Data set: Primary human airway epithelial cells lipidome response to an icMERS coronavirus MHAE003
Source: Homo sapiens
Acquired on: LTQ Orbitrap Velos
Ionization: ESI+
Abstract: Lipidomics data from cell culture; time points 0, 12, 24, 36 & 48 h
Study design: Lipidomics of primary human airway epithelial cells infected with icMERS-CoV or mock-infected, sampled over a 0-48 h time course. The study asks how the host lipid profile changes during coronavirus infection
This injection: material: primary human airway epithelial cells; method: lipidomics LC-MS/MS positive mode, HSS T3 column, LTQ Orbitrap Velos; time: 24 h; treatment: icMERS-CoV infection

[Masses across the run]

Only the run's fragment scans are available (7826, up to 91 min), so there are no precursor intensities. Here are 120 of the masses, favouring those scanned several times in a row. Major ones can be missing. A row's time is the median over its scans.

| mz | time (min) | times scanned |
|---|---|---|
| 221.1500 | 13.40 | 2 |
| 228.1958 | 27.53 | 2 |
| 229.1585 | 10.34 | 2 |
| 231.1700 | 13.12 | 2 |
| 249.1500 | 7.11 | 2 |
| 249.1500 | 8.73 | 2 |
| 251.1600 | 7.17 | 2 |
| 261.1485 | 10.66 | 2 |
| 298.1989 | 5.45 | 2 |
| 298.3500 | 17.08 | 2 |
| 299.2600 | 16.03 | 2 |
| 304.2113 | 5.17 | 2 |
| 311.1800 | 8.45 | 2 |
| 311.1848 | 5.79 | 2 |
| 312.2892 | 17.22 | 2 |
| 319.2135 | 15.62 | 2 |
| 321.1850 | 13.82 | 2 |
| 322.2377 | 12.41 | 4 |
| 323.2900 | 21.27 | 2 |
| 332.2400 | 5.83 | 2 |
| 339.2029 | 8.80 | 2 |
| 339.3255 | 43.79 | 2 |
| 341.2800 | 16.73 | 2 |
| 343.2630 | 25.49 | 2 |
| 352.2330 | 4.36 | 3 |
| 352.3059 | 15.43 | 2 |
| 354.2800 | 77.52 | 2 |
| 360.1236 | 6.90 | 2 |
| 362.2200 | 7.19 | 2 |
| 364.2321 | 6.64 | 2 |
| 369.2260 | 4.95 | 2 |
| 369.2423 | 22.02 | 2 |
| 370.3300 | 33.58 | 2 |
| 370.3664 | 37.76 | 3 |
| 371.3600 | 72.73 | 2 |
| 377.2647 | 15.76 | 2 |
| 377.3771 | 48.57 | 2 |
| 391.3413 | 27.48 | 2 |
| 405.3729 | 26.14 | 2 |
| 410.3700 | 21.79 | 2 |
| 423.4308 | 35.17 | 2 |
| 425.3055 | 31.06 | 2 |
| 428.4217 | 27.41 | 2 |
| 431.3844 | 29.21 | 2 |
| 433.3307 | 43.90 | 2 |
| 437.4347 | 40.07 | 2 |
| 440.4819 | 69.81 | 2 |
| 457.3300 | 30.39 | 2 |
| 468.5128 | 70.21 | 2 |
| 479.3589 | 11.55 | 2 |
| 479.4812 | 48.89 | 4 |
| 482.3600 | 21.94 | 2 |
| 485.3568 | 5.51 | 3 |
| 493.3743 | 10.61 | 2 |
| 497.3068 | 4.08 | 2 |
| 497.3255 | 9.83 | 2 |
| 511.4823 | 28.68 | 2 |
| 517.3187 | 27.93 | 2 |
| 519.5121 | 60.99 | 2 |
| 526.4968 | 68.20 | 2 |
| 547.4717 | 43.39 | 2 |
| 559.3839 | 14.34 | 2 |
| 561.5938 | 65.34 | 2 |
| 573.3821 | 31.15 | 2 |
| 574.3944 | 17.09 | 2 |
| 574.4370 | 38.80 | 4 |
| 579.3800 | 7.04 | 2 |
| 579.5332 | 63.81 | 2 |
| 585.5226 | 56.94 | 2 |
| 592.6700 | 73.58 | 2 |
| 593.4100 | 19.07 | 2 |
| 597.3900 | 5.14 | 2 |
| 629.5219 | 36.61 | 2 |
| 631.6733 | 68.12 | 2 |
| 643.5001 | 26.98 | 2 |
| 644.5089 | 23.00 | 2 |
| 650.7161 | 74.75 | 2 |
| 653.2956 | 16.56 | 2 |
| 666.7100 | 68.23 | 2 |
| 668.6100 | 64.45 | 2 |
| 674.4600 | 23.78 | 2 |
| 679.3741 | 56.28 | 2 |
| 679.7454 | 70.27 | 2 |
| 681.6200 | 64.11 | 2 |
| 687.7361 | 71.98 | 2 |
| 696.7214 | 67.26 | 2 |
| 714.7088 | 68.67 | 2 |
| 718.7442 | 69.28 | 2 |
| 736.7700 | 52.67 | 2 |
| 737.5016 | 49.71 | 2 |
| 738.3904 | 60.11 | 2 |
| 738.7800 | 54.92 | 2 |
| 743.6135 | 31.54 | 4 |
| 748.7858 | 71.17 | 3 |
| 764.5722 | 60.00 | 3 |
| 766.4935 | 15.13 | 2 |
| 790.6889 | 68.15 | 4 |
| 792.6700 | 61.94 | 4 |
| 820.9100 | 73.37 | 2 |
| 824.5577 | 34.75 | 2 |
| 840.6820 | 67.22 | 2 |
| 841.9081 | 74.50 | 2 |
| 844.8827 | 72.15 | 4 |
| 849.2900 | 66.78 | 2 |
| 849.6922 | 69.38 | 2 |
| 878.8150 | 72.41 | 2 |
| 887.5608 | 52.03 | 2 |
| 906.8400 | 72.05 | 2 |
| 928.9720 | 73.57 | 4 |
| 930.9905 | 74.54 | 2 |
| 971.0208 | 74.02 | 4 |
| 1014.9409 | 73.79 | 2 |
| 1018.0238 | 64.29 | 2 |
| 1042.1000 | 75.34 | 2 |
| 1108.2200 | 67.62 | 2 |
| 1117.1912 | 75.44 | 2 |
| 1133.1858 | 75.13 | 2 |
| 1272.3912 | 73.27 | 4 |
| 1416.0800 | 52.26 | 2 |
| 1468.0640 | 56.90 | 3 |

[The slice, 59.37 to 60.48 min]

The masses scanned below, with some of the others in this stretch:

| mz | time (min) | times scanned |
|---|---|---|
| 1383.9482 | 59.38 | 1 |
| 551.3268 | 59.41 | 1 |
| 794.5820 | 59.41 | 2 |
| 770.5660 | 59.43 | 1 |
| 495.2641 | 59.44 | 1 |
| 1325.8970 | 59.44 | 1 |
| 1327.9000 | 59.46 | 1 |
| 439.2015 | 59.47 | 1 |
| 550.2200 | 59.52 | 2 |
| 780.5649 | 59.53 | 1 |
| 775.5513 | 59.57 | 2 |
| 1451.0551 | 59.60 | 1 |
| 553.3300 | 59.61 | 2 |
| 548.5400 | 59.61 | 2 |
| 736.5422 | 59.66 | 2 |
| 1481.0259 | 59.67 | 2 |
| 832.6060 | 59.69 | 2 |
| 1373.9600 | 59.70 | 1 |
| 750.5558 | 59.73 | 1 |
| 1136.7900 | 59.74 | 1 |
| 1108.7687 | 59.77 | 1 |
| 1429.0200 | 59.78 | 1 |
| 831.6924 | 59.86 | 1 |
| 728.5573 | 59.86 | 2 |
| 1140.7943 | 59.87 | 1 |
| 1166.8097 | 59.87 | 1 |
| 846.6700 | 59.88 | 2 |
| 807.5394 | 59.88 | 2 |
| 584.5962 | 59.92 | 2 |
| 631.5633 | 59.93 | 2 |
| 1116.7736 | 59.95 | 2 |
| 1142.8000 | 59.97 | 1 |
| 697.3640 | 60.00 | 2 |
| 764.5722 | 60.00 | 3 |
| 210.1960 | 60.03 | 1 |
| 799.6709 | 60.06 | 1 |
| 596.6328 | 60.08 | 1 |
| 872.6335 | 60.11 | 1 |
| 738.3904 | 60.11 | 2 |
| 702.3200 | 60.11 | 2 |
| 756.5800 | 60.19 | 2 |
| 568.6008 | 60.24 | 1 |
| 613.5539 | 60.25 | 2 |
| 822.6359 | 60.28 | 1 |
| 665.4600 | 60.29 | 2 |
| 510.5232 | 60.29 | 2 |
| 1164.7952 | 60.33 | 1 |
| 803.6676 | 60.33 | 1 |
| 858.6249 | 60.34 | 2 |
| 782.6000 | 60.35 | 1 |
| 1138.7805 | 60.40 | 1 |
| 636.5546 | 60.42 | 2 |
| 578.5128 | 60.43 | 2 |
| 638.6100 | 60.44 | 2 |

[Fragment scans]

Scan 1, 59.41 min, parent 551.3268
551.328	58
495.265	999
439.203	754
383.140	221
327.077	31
Likely formula C34H47O4P ([M+H]+, ion C34H48O4P+). Confidence 0.75.
Structure candidates for C34H47O4P [M+H]+, most likely first:
- bis(2,4-ditert-butylphenyl) phenyl phosphate, CC(C)(C)c1ccc(OP(=O)(Oc2ccccc2)Oc2ccc(C(C)(C)C)cc2C(C)(C)C)c(C(C)(C)C)c1, p=28%
- CC(C)(C)c1ccc(OP(=O)(Oc2ccc(C(C)(C)C)cc2)Oc2ccc(C(C)(C)C)cc2C(C)(C)C)cc1 (in silico), p=3%
- none of these, p=69%
Assigned peaks:
- 383.140 C22H24O4P+ (C12H24 lost)
- 439.203 C26H32O4P+ (C8H16 lost)
- 495.265 C30H40O4P+ (C4H8 lost)
- 551.328 precursor

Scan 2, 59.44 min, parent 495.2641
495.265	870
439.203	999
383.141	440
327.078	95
[M+H]+ of C30H39O4P; best candidate, uncertain: tris(4-tert-butylphenyl) phosphate, CC(C)(C)c1ccc(OP(=O)(Oc2ccc(C(C)(C)C)cc2)Oc2ccc(C(C)(C)C)cc2)cc1. Confidence 0.53. Likely class: Organic phosphoric acids and derivatives.
Structure candidates for C30H39O4P [M+H]+, most likely first:
- tris(4-tert-butylphenyl) phosphate, CC(C)(C)c1ccc(OP(=O)(Oc2ccc(C(C)(C)C)cc2)Oc2ccc(C(C)(C)C)cc2)cc1, p=53%
- Tris(tert-butylphenyl) phosphate, CC(C)(C)c1ccccc1OP(=O)(Oc1ccccc1C(C)(C)C)Oc1ccccc1C(C)(C)C, p=9%
- tris[4-(2-methylpropyl)phenyl] phosphate, CC(C)Cc1ccc(OP(=O)(Oc2ccc(CC(C)C)cc2)Oc2ccc(CC(C)C)cc2)cc1, p=6%
- none of these, p=32%
Assigned peaks:
- 327.078 C18H16O4P+ (C12H24 lost)
- 383.141 C22H24O4P+ (C8H16 lost)
- 439.203 C26H32O4P+ (C4H8 lost)
- 495.265 precursor

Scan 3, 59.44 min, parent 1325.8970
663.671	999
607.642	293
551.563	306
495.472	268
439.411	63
Ion formula probably C84H127O8P2+. Another ion of the same compound would help confirm this. Much of the strong signal is not assigned to this ion.

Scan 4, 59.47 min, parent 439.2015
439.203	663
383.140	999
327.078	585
Likely formula C26H31O4P ([M+H]+, ion C26H32O4P+). Confidence 0.78.
Assigned peaks:
- 327.078 C18H16O4P+ (C8H16 lost)
- 383.140 C22H24O4P+ (C4H8 lost)
- 439.203 precursor

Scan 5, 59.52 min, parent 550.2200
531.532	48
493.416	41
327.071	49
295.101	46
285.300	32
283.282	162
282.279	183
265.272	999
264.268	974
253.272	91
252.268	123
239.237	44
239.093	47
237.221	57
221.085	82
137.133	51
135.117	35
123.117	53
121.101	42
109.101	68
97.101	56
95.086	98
Fragments with one fitting formula: 137.133 C10H17+, 123.117 C9H15+, 109.101 C8H13+, 97.101 C7H13+, 95.086 C7H11+.

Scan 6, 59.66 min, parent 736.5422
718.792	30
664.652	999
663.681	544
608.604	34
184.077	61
Ion formula probably C51H71NNaO+. This scan alone may not settle the call. Much of the strong signal is not assigned to this ion.

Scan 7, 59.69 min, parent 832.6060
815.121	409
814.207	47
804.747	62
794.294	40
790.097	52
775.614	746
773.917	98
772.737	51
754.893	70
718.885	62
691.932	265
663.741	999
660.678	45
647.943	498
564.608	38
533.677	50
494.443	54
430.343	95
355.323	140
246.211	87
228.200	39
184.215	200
Ion formula probably C45H87NO10P+. This scan alone may not settle the call. Much of the strong signal is not assigned to this ion.

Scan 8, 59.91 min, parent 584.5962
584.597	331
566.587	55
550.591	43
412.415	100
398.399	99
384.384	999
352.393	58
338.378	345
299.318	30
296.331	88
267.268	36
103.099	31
Ion formula probably C37H78NO3+. Confidence 0.77.
Assigned peaks:
- 296.331 C20H42N+
- 338.378 C23H48N+
- 352.393 C24H50N+
- 384.384 C24H50NO2+
- 398.399 C25H52NO2+ (C12H26O lost)
- 412.415 C26H54NO2+ (C11H24O lost)
- 566.587 C37H76NO2+ (H2O lost)
- 584.597 precursor

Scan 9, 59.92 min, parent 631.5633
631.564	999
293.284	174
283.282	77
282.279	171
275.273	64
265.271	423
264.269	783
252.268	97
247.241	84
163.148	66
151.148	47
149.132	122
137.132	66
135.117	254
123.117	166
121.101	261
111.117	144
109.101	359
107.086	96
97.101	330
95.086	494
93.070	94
Ion formula probably C41H75O4+. This scan alone may not settle the call. Confidence 0.52.
Assigned peaks:
- 93.070 C7H9+
- 95.086 C7H11+
- 97.101 C7H13+
- 107.086 C8H11+
- 109.101 C8H13+
- 111.117 C8H15+
- 121.101 C9H13+
- 123.117 C9H15+
- 135.117 C10H15+
- 137.132 C10H17+
- 149.132 C11H17+
- 151.148 C11H19+
- 163.148 C12H19+
- 247.241 C18H31+
- 275.273 C20H35+
- 293.284 C20H37O+
- 631.564 precursor

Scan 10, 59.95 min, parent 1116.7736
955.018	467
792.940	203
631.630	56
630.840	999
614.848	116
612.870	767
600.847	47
Ion formula probably C60H110NO17+. This scan alone may not settle the call. Much of the strong signal is not assigned to this ion.

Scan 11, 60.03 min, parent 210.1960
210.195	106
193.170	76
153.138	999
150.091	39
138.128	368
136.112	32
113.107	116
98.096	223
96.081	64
Likely formula C12H23N3 ([M+H]+, ion C12H24N3+). Confidence 0.85.
Assigned peaks:
- 96.081 C6H10N+ (C6H14N2 lost)
- 98.096 C6H12N+ (C6H12N2 lost)
- 113.107 C6H13N2+ (C6H11N lost)
- 138.128 C9H16N+ (C3H8N2 lost)
- 153.138 C9H17N2+ (C3H7N lost)
- 193.170 C12H21N2+ (NH3 lost)
- 210.195 precursor

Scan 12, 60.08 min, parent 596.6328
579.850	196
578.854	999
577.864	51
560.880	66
Reads as inorganic or metal-containing ion. Confidence 0.80.

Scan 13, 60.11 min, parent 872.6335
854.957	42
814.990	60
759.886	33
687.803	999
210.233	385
Ion formula probably C48H91NO10P+. This scan alone may not settle the call. Much of the strong signal is not assigned to this ion.

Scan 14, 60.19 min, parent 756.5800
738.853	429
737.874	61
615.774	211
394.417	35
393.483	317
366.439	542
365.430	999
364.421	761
Ion formula probably C43H81NO7P+. The selected precursor is its M+2 isotope peak.

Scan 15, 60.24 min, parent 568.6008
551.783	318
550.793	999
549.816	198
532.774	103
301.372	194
Ion formula probably C37H78NO2+. This scan alone may not settle the call.

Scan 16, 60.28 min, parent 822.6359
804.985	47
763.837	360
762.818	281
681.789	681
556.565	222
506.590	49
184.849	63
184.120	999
Ion formula probably C48H89NO7P+. This scan alone may not settle the call. Much of the strong signal is not assigned to this ion.

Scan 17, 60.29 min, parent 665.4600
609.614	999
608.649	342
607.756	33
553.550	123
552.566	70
Ion formula probably C42H64O4P+. The selected precursor is its M+2 isotope peak.

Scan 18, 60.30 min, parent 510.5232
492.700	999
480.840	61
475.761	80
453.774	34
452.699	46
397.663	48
Ion formula probably C33H68NO2+. This scan alone may not settle the call.

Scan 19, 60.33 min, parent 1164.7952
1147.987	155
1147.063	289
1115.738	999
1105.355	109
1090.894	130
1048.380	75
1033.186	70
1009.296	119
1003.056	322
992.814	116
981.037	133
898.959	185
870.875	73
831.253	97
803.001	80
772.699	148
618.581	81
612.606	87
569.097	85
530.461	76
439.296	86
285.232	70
Ion formula probably C58H106N11O13+.

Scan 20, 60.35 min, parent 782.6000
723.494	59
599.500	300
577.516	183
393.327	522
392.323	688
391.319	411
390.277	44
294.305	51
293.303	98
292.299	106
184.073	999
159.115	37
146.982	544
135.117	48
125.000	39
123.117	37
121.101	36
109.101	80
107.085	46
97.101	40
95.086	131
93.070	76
Fragments with one fitting formula: 109.101 C8H13+, 95.086 C7H11+, 93.070 C7H9+.

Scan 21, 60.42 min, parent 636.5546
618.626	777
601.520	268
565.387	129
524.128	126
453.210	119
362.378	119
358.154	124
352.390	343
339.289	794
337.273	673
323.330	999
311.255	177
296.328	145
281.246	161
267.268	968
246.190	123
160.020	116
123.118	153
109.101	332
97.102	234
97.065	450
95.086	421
diacylglycerol; DG 18:1_18:2; C39H70O5; [M+NH4]+.
Assigned peaks:
- 95.086 C7H11+
- 97.065 C6H9O+
- 97.102 C7H13+
- 109.101 C8H13+
- 267.268 C18H35O+
- 281.246 C18H33O2+
- 323.330 C22H43O+
- 337.273 C21H37O3+
- 339.289 C21H39O3+
- 362.378 C25H48N+
- 601.520 C39H69O4+ (H2O + NH3 lost)

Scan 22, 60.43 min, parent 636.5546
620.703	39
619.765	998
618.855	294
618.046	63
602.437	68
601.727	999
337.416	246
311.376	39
Ion formula C39H74NO5+; adduct and structure open. This scan alone may not settle the call. Much of the strong signal is not assigned to this ion.

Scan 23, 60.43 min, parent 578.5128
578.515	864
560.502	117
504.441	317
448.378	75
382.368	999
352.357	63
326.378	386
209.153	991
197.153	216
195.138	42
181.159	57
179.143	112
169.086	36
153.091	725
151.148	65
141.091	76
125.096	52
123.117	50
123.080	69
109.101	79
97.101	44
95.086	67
Ion formula C36H68NO4+; adduct and structure open. Confidence 0.93.
Assigned peaks:
- 95.086 C7H11+
- 97.101 C7H13+
- 109.101 C8H13+
- 123.080 C8H11O+
- 123.117 C9H15+
- 125.096 C8H13O+
- 141.091 C8H13O2+
- 151.148 C11H19+
- 153.091 C9H13O2+
- 179.143 C12H19O+
- 181.159 C12H21O+
- 195.138 C12H19O2+
- 197.153 C12H21O2+
- 209.153 C13H21O2+
- 326.378 C22H48N+
- 352.357 C23H46NO+
- 382.368 C24H48NO2+ (C12H20O2 lost)
- 448.378 C28H50NO3+ (C8H18O lost)
- 504.441 C32H58NO3+ (C4H10O lost)
- 560.502 C36H66NO3+ (H2O lost)
- 578.515 precursor

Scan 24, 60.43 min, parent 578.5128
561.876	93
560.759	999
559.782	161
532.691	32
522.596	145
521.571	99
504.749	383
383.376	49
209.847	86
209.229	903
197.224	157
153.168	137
Reads as inorganic or metal-containing ion. Confidence 0.65.

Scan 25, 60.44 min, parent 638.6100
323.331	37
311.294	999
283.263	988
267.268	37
Tentative formulas, best first: C40H80NO4+, score 0.34.

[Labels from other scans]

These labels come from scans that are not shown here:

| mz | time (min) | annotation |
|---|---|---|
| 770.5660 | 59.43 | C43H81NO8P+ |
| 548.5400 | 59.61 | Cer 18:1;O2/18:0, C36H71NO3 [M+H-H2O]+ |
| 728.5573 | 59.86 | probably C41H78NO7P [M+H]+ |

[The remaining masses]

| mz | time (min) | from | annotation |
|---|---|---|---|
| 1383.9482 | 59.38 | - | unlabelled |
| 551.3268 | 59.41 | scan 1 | probably C34H47O4P [M+H]+ |
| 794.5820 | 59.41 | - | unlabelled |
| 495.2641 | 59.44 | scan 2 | tentatively tris(4-tert-butylphenyl) phosphate, C30H39O4P [M+H]+, usually a lab contaminant |
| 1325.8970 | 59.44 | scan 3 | tentatively C84H127O8P2+ (the spectrum may be mixed) |
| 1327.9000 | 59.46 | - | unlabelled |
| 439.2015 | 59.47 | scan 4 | probably C26H31O4P [M+H]+ |
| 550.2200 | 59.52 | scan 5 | unlabelled |
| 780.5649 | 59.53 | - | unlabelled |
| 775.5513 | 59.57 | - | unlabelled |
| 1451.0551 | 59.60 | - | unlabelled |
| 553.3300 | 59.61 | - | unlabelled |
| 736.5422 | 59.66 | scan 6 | tentatively C51H71NNaO+ (the spectrum may be mixed) |
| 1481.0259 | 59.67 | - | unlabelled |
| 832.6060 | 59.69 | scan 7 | tentatively C45H87NO10P+ (the spectrum may be mixed) |
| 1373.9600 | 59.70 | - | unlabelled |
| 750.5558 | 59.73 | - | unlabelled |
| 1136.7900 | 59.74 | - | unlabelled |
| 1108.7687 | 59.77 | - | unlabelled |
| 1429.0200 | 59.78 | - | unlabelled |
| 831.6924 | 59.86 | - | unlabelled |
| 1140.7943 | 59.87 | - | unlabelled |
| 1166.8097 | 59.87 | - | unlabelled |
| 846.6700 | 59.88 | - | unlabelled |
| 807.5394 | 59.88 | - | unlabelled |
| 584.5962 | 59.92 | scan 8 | tentatively C37H78NO3+ |
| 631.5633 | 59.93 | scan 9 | tentatively C41H75O4+ |
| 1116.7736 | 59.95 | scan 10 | tentatively C60H110NO17+ (the spectrum may be mixed) |
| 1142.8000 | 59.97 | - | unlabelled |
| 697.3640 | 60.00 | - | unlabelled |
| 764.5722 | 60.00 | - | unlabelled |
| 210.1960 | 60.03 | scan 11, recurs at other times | probably C12H23N3 [M+H]+ (perhaps background, or a peak's tail) |
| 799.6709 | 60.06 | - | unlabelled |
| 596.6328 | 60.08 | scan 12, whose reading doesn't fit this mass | unlabelled |
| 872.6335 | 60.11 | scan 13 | tentatively C48H91NO10P+ (the spectrum may be mixed) |
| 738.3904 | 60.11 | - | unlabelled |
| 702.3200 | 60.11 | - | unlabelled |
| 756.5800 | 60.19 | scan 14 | perhaps an isotope peak of C43H81NO7P+ |
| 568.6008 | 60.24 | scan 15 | tentatively C37H78NO2+ |
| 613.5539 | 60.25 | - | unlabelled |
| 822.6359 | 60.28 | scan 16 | tentatively C48H89NO7P+ (the spectrum may be mixed) |
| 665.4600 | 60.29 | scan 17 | perhaps an isotope peak of C42H64O4P+ |
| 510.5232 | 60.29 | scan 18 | tentatively C33H68NO2+ |
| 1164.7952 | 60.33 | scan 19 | tentatively C58H106N11O13+ |
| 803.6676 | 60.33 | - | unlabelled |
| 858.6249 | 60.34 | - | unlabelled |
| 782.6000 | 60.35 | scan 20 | unlabelled |
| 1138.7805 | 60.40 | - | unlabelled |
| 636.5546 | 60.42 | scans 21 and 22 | DG 18:1_18:2, C39H70O5 [M+NH4]+ |
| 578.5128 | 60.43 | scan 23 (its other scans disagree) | C36H68NO4+ |
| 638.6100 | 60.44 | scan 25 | unlabelled |